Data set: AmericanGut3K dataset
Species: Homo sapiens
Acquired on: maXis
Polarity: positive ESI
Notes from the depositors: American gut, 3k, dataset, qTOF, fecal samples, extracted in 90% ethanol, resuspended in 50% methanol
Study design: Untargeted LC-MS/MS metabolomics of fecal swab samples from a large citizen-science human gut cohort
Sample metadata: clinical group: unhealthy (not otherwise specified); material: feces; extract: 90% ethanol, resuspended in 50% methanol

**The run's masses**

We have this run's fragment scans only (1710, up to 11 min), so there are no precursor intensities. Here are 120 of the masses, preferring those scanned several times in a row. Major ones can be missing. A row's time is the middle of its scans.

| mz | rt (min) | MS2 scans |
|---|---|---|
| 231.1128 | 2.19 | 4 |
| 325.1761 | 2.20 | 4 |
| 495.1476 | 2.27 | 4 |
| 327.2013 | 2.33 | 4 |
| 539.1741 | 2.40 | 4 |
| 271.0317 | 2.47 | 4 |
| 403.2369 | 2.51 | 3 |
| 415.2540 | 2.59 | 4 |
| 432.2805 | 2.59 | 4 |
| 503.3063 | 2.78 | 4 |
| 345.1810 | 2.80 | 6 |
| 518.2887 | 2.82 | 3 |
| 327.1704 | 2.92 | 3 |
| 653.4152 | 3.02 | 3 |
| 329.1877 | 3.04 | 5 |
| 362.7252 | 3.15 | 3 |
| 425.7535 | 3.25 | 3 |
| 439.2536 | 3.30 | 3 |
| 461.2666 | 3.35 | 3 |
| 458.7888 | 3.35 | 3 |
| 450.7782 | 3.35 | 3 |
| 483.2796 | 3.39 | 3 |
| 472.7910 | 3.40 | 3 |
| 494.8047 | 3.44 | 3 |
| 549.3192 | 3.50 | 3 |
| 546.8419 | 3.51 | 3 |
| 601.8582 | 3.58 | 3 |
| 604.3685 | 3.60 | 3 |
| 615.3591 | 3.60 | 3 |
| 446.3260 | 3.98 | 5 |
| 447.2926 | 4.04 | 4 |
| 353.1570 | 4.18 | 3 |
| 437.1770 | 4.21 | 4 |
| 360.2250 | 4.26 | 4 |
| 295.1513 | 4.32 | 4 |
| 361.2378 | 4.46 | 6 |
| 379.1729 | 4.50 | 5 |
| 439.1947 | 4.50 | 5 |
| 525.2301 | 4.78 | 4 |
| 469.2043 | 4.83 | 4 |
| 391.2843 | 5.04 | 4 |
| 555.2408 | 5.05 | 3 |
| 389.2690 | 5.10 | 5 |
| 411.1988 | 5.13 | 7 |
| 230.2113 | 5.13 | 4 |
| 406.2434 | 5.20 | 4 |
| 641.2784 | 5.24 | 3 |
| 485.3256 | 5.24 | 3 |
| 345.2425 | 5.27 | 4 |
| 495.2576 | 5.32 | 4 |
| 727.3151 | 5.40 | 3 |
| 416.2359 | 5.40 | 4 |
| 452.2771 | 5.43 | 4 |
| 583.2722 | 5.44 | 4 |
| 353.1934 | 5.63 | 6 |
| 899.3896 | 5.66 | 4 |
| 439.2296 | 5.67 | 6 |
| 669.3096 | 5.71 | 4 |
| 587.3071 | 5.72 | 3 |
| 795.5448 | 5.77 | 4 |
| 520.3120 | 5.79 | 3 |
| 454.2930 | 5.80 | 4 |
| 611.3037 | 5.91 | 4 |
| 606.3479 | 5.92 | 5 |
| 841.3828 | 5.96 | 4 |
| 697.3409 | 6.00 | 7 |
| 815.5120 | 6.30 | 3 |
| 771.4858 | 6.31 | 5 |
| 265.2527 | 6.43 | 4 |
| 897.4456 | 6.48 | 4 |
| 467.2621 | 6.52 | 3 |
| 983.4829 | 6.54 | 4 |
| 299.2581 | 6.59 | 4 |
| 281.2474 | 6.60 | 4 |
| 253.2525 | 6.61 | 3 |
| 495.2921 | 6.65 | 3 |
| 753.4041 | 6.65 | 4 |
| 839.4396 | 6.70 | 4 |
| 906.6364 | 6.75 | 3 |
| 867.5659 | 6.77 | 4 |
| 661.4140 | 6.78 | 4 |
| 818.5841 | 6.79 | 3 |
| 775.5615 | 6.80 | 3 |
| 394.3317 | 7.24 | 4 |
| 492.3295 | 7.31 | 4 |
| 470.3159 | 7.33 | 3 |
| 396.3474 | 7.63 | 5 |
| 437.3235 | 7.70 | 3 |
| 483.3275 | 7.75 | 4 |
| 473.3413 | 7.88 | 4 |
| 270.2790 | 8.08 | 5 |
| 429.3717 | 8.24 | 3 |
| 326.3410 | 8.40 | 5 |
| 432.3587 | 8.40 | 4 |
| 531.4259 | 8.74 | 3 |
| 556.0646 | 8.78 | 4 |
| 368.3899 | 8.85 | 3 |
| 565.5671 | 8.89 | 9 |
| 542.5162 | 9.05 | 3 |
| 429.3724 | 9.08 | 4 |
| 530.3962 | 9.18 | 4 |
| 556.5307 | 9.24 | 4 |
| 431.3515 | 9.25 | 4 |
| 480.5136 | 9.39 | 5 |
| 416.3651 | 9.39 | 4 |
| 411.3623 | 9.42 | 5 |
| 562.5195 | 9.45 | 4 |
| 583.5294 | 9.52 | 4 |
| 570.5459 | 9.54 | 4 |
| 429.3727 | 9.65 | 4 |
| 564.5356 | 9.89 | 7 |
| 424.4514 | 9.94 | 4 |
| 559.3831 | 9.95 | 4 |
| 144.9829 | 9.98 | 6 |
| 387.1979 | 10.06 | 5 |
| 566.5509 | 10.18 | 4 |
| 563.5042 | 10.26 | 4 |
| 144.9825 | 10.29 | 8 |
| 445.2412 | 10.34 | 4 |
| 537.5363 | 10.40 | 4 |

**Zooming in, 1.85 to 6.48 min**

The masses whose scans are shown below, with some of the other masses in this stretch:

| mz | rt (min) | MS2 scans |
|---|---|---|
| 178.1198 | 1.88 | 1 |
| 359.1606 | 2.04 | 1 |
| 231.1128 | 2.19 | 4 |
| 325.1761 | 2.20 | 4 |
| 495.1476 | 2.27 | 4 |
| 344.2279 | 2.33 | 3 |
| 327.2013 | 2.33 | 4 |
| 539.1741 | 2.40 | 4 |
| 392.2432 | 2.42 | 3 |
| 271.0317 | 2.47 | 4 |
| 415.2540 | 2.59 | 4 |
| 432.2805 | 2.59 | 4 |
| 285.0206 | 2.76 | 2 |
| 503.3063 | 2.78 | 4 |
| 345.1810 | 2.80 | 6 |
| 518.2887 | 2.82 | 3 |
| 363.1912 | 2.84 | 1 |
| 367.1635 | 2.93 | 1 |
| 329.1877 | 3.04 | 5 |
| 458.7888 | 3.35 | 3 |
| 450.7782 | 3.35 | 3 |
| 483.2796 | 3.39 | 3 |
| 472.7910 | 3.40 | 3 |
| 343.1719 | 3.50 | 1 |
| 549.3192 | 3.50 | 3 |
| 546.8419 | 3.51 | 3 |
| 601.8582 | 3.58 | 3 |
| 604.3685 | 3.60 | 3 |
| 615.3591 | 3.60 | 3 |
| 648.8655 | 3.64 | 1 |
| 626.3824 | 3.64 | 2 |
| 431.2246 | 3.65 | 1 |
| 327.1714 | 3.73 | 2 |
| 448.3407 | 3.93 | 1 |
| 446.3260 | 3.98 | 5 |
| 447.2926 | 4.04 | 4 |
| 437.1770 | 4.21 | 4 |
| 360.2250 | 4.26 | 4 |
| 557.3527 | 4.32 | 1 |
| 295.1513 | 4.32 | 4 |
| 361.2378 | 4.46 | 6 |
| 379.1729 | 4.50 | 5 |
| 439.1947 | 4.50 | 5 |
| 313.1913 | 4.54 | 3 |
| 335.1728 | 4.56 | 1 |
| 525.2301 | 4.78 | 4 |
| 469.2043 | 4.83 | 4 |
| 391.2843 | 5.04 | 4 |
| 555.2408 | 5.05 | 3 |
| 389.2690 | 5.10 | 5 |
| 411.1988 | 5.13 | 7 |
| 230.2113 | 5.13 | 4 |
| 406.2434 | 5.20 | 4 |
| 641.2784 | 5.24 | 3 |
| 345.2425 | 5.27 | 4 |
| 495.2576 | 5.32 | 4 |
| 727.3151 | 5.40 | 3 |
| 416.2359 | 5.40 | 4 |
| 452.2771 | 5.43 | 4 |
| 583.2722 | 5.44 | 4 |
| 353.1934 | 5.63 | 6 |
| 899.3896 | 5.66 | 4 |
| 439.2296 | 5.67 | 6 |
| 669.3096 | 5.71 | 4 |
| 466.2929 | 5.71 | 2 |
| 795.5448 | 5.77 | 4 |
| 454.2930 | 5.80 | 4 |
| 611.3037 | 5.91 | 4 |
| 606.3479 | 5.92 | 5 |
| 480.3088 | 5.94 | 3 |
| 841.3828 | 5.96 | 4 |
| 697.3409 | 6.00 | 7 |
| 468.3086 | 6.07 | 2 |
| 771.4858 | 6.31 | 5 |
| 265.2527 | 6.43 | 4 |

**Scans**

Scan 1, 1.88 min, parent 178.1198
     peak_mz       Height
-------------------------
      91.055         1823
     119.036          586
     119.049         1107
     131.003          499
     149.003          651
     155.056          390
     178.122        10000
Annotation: Ion formula C11H16NO+; adduct and structure open.
Peak formulas, by exact mass: 178.122 = C11H16NO+ (precursor); 119.049 = C8H7O+ (C3H9N lost); 91.055 = C7H7+ (C4H9NO lost)

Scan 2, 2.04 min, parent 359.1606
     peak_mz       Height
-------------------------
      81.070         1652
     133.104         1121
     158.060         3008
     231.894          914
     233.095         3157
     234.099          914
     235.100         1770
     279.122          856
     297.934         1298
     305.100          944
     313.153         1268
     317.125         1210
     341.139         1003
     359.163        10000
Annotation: Small ions: 81.070 C6H9+.

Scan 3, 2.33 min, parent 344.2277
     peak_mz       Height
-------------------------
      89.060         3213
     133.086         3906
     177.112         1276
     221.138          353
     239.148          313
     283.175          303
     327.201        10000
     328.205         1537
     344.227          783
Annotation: heptaethylene glycol, OCCOCCOCCOCCOCCOCCOCCO; C14H30O8, [M+NH4]+. No standard was run. Class: Organooxygen compounds.
Ranked candidates for C14H30O8 [M+NH4]+: heptaethylene glycol, OCCOCCOCCOCCOCCOCCOCCO: 97%; other: 3%
Peak formulas, by exact mass: 344.227 = C14H34NO8+ (precursor); 327.201 = C14H31O8+ (NH3 lost); 177.112 = C8H17O4+ (*CCOCCOCCOCCO); 133.086 = C6H13O3+ (*CCOCCOCCO); 89.060 = C4H9O2+ (*CCOCCO)

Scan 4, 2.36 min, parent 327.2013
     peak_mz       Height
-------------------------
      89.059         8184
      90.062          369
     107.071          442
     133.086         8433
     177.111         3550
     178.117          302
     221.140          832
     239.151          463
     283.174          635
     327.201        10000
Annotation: Comes out with scan 3, and together they fit one molecule, C14H30O8, as [M+NH4]+ there and [M+H]+ here. heptaethylene glycol, OCCOCCOCCOCCOCCOCCOCCO; C14H30O8, [M+H]+. No standard was run. Class: Organooxygen compounds.
Ranked candidates for C14H30O8 [M+H]+: heptaethylene glycol, OCCOCCOCCOCCOCCOCCOCCO: 96%; other: 4%
Peak formulas, by exact mass: 327.201 = C14H31O8+ (precursor); 283.174 = C12H27O7+ (C2H4O lost); 177.111 = C8H17O4+ (*CCOCCOCCOCCO); 133.086 = C6H13O3+ (*CCOCCOCCO); 107.071 = C4H11O3+ (*OCCOCCO); 89.059 = C4H9O2+ (*CCOCCO)

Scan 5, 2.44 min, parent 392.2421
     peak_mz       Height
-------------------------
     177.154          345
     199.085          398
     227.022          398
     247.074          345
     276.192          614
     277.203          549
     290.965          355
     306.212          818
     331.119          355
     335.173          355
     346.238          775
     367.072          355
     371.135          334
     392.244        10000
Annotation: Ion formula C22H34NO5+; adduct and structure open. This scan alone may not settle the call.

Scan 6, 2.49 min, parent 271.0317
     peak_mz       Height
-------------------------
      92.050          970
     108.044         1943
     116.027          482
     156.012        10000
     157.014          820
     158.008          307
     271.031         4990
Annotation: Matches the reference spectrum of sulfamethizole. Formula C9H10N4O2S2, ion [M+H]+, structure Cc1nnc(NS(=O)(=O)c2ccc(N)cc2)s1. Compound class: Benzene and substituted derivatives.
Peak formulas, by exact mass: 271.031 = C9H11N4O2S2+ (precursor); 156.012 = C6H6NO2S+ (*S(=O)(=O)c1ccc(N)cc1); 116.027 = C3H6N3S+; 108.044 = C6H6NO+; 92.050 = C6H6N+ (*c1ccc(N)cc1)

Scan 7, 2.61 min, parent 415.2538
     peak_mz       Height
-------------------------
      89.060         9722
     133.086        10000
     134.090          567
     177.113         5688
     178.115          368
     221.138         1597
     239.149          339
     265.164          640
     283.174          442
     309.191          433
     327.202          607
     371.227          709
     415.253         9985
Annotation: [M+H]+ of Nonaethylene glycol (C18H38O10); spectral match. OCCOCCOCCOCCOCCOCCOCCOCCOCCO. (Organic oxygen compounds > Organooxygen compounds).
Peak formulas, by exact mass: 415.253 = C18H39O10+ (precursor); 371.227 = C16H35O9+ (C2H4O lost); 327.202 = C14H31O8+ (*OCCOCCOCCOCCOCCOCCOCCO); 309.191 = C14H29O7+ (*CCOCCOCCOCCOCCOCCOCCO); 283.174 = C12H27O7+ (*OCCOCCOCCOCCOCCOCCO); 265.164 = C12H25O6+ (*CCOCCOCCOCCOCCOCCO); 239.149 = C10H23O6+ (*OCCOCCOCCOCCOCCO); 221.138 = C10H21O5+ (*CCOCCOCCOCCOCCO); 177.113 = C8H17O4+ (*CCOCCOCCOCCO); 133.086 = C6H13O3+ (*CCOCCOCCO); 89.060 = C4H9O2+ (*CCOCCO)

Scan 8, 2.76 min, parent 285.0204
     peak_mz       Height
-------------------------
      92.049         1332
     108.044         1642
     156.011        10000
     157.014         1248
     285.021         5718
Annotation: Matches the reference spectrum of Sulfachloropyridazine. Formula C10H9ClN4O2S, ion [M+H]+, structure Nc1ccc(S(=O)(=O)Nc2ccc(Cl)nn2)cc1. Alternative with the same formula: Sulfaclozine (Nc1ccc(S(=O)(=O)Nc2cncc(Cl)n2)cc1). Compound class: Benzenoids / Benzene and substituted derivatives.
Peak formulas, by exact mass: 285.021 = C10H10ClN4O2S+ (precursor); 156.011 = C6H6NO2S+; 108.044 = C6H6NO+; 92.049 = C6H6N+

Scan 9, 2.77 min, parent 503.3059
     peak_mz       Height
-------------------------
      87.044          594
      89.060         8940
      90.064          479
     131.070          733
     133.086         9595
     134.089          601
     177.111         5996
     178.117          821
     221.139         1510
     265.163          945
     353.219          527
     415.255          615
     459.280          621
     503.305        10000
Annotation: Level 2: undecaethylene glycol | C22H46O12 | [M+H]+ | OCCOCCOCCOCCOCCOCCOCCOCCOCCOCCOCCO. (Organic oxygen compounds > Organooxygen compounds).
Peak formulas, by exact mass: 503.305 = C22H47O12+ (precursor); 459.280 = C20H43O11+ (C2H4O lost); 265.163 = C12H25O6+ (*CCOCCOCCOCCOCCOCCO); 221.139 = C10H21O5+ (*CCOCCOCCOCCOCCO); 133.086 = C6H13O3+ (*CCOCCOCCO); 131.070 = C6H11O3+; 89.060 = C4H9O2+ (*CCOCCO); 87.044 = C4H7O2+

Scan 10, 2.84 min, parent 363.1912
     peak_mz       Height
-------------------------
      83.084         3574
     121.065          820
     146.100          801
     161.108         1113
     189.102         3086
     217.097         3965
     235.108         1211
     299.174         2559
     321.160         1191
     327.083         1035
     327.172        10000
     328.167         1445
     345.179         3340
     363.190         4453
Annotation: Ion C19H27N2O5+, likely [M+H]+ of C19H26N2O5; structure open.

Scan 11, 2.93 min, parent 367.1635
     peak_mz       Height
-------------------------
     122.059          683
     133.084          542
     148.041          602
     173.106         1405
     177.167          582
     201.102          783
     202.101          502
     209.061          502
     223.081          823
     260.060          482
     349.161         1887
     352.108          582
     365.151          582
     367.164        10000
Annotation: Ion formula C19H24N2NaO4+; adduct and structure open. This ion alone may not settle the call.

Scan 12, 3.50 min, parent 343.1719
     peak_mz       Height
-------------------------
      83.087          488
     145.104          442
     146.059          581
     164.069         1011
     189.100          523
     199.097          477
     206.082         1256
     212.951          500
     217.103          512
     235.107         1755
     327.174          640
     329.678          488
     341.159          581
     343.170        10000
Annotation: No confident match or formula.

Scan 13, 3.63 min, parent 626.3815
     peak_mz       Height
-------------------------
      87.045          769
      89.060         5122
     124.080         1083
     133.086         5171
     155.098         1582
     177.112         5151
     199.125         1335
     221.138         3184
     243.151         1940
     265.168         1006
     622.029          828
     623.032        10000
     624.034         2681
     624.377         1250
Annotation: Small ions: 133.086 C6H13O3+, 89.060 C4H9O2+. Often a marker: 133.086 (polyethylene glycol unit), 89.060 (polyethylene glycol unit); isomers are possible.

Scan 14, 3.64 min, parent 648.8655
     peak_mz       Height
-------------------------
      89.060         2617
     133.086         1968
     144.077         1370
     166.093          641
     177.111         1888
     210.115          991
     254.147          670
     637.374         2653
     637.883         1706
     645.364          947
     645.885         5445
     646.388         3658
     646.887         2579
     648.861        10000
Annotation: Small ions: 133.086 C6H13O3+. Often a marker: 133.086 (polyethylene glycol unit); isomers are possible.

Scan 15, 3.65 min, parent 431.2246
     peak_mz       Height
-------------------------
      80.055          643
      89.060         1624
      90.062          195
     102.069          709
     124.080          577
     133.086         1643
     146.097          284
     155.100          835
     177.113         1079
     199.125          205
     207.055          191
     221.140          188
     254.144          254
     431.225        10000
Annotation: Ion formula C19H36NaO9+; adduct and structure open. This ion alone may not settle the call.

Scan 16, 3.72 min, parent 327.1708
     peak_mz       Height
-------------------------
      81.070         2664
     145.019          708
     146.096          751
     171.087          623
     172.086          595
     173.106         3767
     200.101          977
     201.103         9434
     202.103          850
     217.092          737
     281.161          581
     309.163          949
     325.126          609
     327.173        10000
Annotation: Small ions: 146.096 C10H12N+, 81.070 C6H9+.

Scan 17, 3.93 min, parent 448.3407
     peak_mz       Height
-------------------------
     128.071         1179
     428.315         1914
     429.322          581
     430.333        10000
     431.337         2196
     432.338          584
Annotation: Ion formula C27H46NO4+; adduct and structure open. Class: Steroids and steroid derivatives.
Peak formulas, by exact mass: 430.333 = C27H44NO3+ (H2O lost); 128.071 = C6H10NO2+

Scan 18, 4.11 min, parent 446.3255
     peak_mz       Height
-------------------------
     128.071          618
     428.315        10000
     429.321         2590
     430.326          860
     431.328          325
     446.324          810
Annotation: Ion formula C27H44NO4+; adduct and structure open. Class: Steroids and steroid derivatives.
Peak formulas, by exact mass: 446.324 = C27H44NO4+ (precursor); 428.315 = C27H42NO3+ (H2O lost); 128.071 = C6H10NO2+

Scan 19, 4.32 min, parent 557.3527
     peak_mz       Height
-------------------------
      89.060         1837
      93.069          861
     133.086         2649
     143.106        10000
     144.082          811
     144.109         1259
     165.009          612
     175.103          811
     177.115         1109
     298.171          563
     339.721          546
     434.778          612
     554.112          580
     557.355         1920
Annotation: Ion formula C26H53O12+; adduct and structure open.
Peak formulas, by exact mass: 557.355 = C26H53O12+ (precursor); 143.106 = C8H15O2+; 133.086 = C6H13O3+; 89.060 = C4H9O2+

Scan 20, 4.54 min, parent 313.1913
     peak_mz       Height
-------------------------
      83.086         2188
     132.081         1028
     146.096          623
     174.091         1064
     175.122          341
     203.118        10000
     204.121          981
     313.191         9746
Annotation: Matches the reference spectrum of praziquantel. Formula C19H24N2O2, ion [M+H]+, structure O=C(C1CCCCC1)N1CC(=O)N2CCc3ccccc3C2C1. (Tetrahydroisoquinolines).
Peak formulas, by exact mass: 203.118 = C12H15N2O+ (*N1CC(=O)N2CCc3ccccc3C2C1); 175.122 = C11H15N2+; 174.091 = C11H12NO+; 146.096 = C10H12N+; 132.081 = C9H10N+; 83.086 = C6H11+ (*C1CCCCC1)

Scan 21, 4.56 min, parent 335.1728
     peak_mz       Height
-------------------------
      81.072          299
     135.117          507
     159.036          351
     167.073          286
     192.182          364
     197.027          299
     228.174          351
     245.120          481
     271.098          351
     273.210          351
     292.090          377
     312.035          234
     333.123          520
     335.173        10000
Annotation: Appears at about the same time as scan 20, and the two masses fit one molecule, C19H24N2O2, as [M+H]+ there and [M+Na]+ here. The ion is then C19H24N2NaO2+.

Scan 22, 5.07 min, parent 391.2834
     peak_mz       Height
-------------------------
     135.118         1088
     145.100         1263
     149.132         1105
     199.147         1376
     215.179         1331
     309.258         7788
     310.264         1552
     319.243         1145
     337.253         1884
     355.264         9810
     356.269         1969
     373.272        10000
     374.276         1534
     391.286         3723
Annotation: C24H38O4, [M+H]+: 12-Ketolithocholic acid or an isomer (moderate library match). C1CC2(C)C(CCC3C2CC(=O)C2(C)C(C(C)CCC(=O)O)CCC32)CC1O. Compound class: Lipids and lipid-like molecules > Steroids and steroid derivatives.
Peak formulas, by exact mass: 391.286 = C24H39O4+ (precursor); 373.272 = C24H37O3+ (H2O lost); 355.264 = C24H35O2+ (2 H2O lost); 337.253 = C24H33O+ (3 H2O lost); 310.264 = C23H34+•; 309.258 = C23H33+; 215.179 = C16H23+; 199.147 = C15H19+; 149.132 = C11H17+; 145.100 = C11H13+

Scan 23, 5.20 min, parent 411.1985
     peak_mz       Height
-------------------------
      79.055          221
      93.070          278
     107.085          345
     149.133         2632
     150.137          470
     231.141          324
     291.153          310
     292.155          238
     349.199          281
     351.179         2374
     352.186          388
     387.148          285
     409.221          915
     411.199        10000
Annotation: Ion C19H32NaO8+, likely [M+Na]+ of C19H32O8; structure open. Class: Carboxylic acids and derivatives.
Peak formulas, by exact mass: 411.199 = C19H32NaO8+ (precursor); 349.199 = C18H30NaO5+ (CH2O3 lost); 149.133 = C11H17+; 107.085 = C8H11+; 93.070 = C7H9+; 79.055 = C6H7+

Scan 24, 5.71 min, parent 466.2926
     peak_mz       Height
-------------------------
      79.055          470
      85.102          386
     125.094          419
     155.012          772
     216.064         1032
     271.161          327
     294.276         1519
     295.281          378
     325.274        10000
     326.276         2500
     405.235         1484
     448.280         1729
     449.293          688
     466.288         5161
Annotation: lysophosphatidylethanolamine; LPE 17:1; C22H44NO7P; [M+H]+.
Peak formulas, by exact mass: 466.288 = C22H45NO7P+ (precursor); 448.280 = C22H43NO6P+ (H2O lost); 325.274 = C20H37O3+; 79.055 = C6H7+

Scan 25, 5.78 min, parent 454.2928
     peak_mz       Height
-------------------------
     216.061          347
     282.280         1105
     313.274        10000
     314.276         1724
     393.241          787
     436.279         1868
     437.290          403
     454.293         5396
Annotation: LPE 16:0, C21H44NO7P, [M+H]+; lysophosphatidylethanolamine by its class-specific fragments.
Peak formulas, by exact mass: 454.293 = C21H45NO7P+ (precursor); 313.274 = C19H37O3+; 282.280 = C18H36NO+

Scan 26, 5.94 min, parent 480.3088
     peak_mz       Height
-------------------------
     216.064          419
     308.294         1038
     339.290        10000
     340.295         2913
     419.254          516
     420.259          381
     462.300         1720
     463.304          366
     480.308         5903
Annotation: [M+H]+ of LPE 18:1, C23H46NO7P (rule-based lipid annotation).
Peak formulas, by exact mass: 480.308 = C23H47NO7P+ (precursor); 419.254 = C21H40O6P+ (C2H7NO lost); 339.290 = C21H39O3+; 308.294 = C20H38NO+; 216.064 = C5H15NO6P+

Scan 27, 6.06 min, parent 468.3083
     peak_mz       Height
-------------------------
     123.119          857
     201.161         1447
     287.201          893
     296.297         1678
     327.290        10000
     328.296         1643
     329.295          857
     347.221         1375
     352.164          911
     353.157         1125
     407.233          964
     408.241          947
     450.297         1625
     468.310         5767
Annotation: LPE 17:0, C22H46NO7P, [M+H]+; lysophosphatidylethanolamine by its class-specific fragments.
Peak formulas, by exact mass: 468.310 = C22H47NO7P+ (precursor); 450.297 = C22H45NO6P+ (H2O lost); 327.290 = C20H39O3+; 287.201 = C19H27O2+

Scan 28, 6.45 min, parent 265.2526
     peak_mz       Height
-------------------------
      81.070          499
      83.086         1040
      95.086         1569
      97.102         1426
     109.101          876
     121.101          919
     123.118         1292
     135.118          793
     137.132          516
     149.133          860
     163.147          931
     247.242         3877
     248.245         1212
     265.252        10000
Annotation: Ion formula C18H33O+; adduct and structure open. Class: Fatty Acyls.
Peak formulas, by exact mass: 265.252 = C18H33O+ (precursor); 247.242 = C18H31+ (H2O lost); 149.133 = C11H17+; 137.132 = C10H17+; 121.101 = C9H13+; 109.101 = C8H13+; 97.102 = C7H13+; 95.086 = C7H11+; 83.086 = C6H11+; 81.070 = C6H9+

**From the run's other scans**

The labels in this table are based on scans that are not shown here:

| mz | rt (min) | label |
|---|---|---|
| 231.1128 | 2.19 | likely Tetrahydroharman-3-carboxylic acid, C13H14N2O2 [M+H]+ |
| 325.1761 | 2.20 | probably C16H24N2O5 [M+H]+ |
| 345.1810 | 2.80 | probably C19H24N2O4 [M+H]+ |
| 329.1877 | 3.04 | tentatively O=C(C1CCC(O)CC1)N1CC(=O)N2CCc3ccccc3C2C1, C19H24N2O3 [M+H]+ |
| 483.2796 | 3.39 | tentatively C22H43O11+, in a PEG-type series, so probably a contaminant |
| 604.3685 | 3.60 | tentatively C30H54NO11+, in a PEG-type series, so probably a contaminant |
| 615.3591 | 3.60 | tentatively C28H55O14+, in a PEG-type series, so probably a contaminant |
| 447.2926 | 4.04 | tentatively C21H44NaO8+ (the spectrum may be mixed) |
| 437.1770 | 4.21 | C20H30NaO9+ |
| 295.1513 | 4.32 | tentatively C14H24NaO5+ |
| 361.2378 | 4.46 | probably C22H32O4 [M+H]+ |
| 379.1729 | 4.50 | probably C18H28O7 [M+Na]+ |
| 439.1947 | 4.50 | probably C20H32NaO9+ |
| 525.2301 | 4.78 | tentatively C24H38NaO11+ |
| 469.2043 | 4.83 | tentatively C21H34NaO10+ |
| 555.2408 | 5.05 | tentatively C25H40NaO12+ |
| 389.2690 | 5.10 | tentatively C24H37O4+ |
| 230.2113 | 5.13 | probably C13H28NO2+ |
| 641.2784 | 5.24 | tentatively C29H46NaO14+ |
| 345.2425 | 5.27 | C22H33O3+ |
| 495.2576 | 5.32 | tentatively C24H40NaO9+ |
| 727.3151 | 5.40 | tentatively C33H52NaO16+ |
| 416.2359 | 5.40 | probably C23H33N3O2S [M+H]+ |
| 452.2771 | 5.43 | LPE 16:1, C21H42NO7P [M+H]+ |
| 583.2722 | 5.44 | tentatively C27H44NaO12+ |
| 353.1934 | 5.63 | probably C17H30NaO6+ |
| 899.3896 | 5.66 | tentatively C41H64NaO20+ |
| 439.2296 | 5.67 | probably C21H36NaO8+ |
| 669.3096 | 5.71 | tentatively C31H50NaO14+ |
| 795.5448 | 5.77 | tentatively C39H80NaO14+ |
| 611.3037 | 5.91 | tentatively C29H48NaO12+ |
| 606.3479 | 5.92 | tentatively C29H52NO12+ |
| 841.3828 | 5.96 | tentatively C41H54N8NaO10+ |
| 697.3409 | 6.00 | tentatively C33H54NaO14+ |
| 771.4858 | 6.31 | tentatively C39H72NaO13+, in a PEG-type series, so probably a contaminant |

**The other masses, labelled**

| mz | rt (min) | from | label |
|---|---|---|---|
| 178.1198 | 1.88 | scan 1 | C11H16NO+ |
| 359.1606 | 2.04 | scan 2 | unassigned |
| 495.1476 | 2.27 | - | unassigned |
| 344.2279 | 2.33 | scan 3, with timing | probably [M+NH4]+ of the molecule that gives 327.2013 (heptaethylene glycol), usually a lab contaminant |
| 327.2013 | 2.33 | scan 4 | heptaethylene glycol, C14H30O8 [M+H]+, usually a lab contaminant |
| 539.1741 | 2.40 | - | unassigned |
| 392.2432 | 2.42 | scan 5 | probably C22H34NO5+ |
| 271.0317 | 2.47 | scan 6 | putatively sulfamethizole, C9H10N4O2S2 [M+H]+, often an added standard |
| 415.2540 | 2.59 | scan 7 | putatively Nonaethylene glycol, C18H38O10 [M+H]+, usually a lab contaminant |
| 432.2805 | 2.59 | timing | probably [M+NH4]+ of the molecule that gives 415.2540 (putatively Nonaethylene glycol), usually a lab contaminant |
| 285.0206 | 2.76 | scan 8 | putatively Sulfachloropyridazine or an isomer, C10H9ClN4O2S [M+H]+, often an added standard |
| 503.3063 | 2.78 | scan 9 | putatively undecaethylene glycol, C22H46O12 [M+H]+, usually a lab contaminant |
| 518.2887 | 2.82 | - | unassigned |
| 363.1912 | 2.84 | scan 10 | probably C19H26N2O5 [M+H]+ |
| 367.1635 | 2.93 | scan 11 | probably C19H24N2NaO4+ |
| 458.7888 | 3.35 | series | likely a PEG-type polymer or detergent, one of a series with steps of C2H4O |
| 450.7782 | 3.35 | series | likely a PEG-type polymer or detergent, one of a series with steps of C2H4O |
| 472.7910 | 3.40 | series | likely a PEG-type polymer or detergent, one of a series with steps of C2H4O |
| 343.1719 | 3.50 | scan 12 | unassigned |
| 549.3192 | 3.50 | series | likely a PEG-type polymer or detergent, one of a series with steps of C2H4O |
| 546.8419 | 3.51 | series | likely a PEG-type polymer or detergent, one of a series with steps of C2H4O |
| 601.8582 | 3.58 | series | likely a PEG-type polymer or detergent, one of a series with steps of C2H4O |
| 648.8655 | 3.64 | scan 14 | unassigned |
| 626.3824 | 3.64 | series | likely a PEG-type polymer or detergent, one of a series with steps of C2H4O |
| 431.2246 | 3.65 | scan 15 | probably C19H36NaO9+ |
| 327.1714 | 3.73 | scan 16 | unassigned |
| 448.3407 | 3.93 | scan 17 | C27H46NO4+ |
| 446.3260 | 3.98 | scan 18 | C27H44NO4+ |
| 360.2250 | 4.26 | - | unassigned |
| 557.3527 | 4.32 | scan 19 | C26H53O12+ |
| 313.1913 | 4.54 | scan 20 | putatively praziquantel, C19H24N2O2 [M+H]+ |
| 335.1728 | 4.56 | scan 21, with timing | probably [M+Na]+ of the molecule that gives 313.1913 (putatively praziquantel) |
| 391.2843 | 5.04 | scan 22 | tentatively 12-Ketolithocholic acid or an isomer, C24H38O4 [M+H]+ |
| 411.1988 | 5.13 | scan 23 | probably C19H32O8 [M+Na]+ |
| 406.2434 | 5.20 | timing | probably [M+NH4]+ of the molecule that gives 411.1988 (C19H32O8) |
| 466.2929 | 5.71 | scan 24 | LPE 17:1, C22H44NO7P [M+H]+ |
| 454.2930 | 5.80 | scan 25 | LPE 16:0, C21H44NO7P [M+H]+ |
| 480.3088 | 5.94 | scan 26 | LPE 18:1, C23H46NO7P [M+H]+ |
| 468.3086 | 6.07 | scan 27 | LPE 17:0, C22H46NO7P [M+H]+ |
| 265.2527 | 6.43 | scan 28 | C18H33O+ |

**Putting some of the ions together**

- At 2.33 min, 2 masses probably come from one molecule, heptaethylene glycol (C14H30O8), usually a lab contaminant: 327.2013 [M+H]+ and 344.2279 [M+NH4]+.
- At 2.59 min, 2 masses probably come from one molecule, putatively Nonaethylene glycol (C18H38O10), usually a lab contaminant: 415.2540 [M+H]+ and 432.2805 [M+NH4]+.
- At 4.54 min, 2 masses probably come from one molecule, putatively praziquantel (C19H24N2O2): 313.1913 [M+H]+ and 335.1728 [M+Na]+.
- At 5.13 min, 2 masses probably come from one molecule, C19H32O8: 411.1988 [M+Na]+ and 406.2434 [M+NH4]+.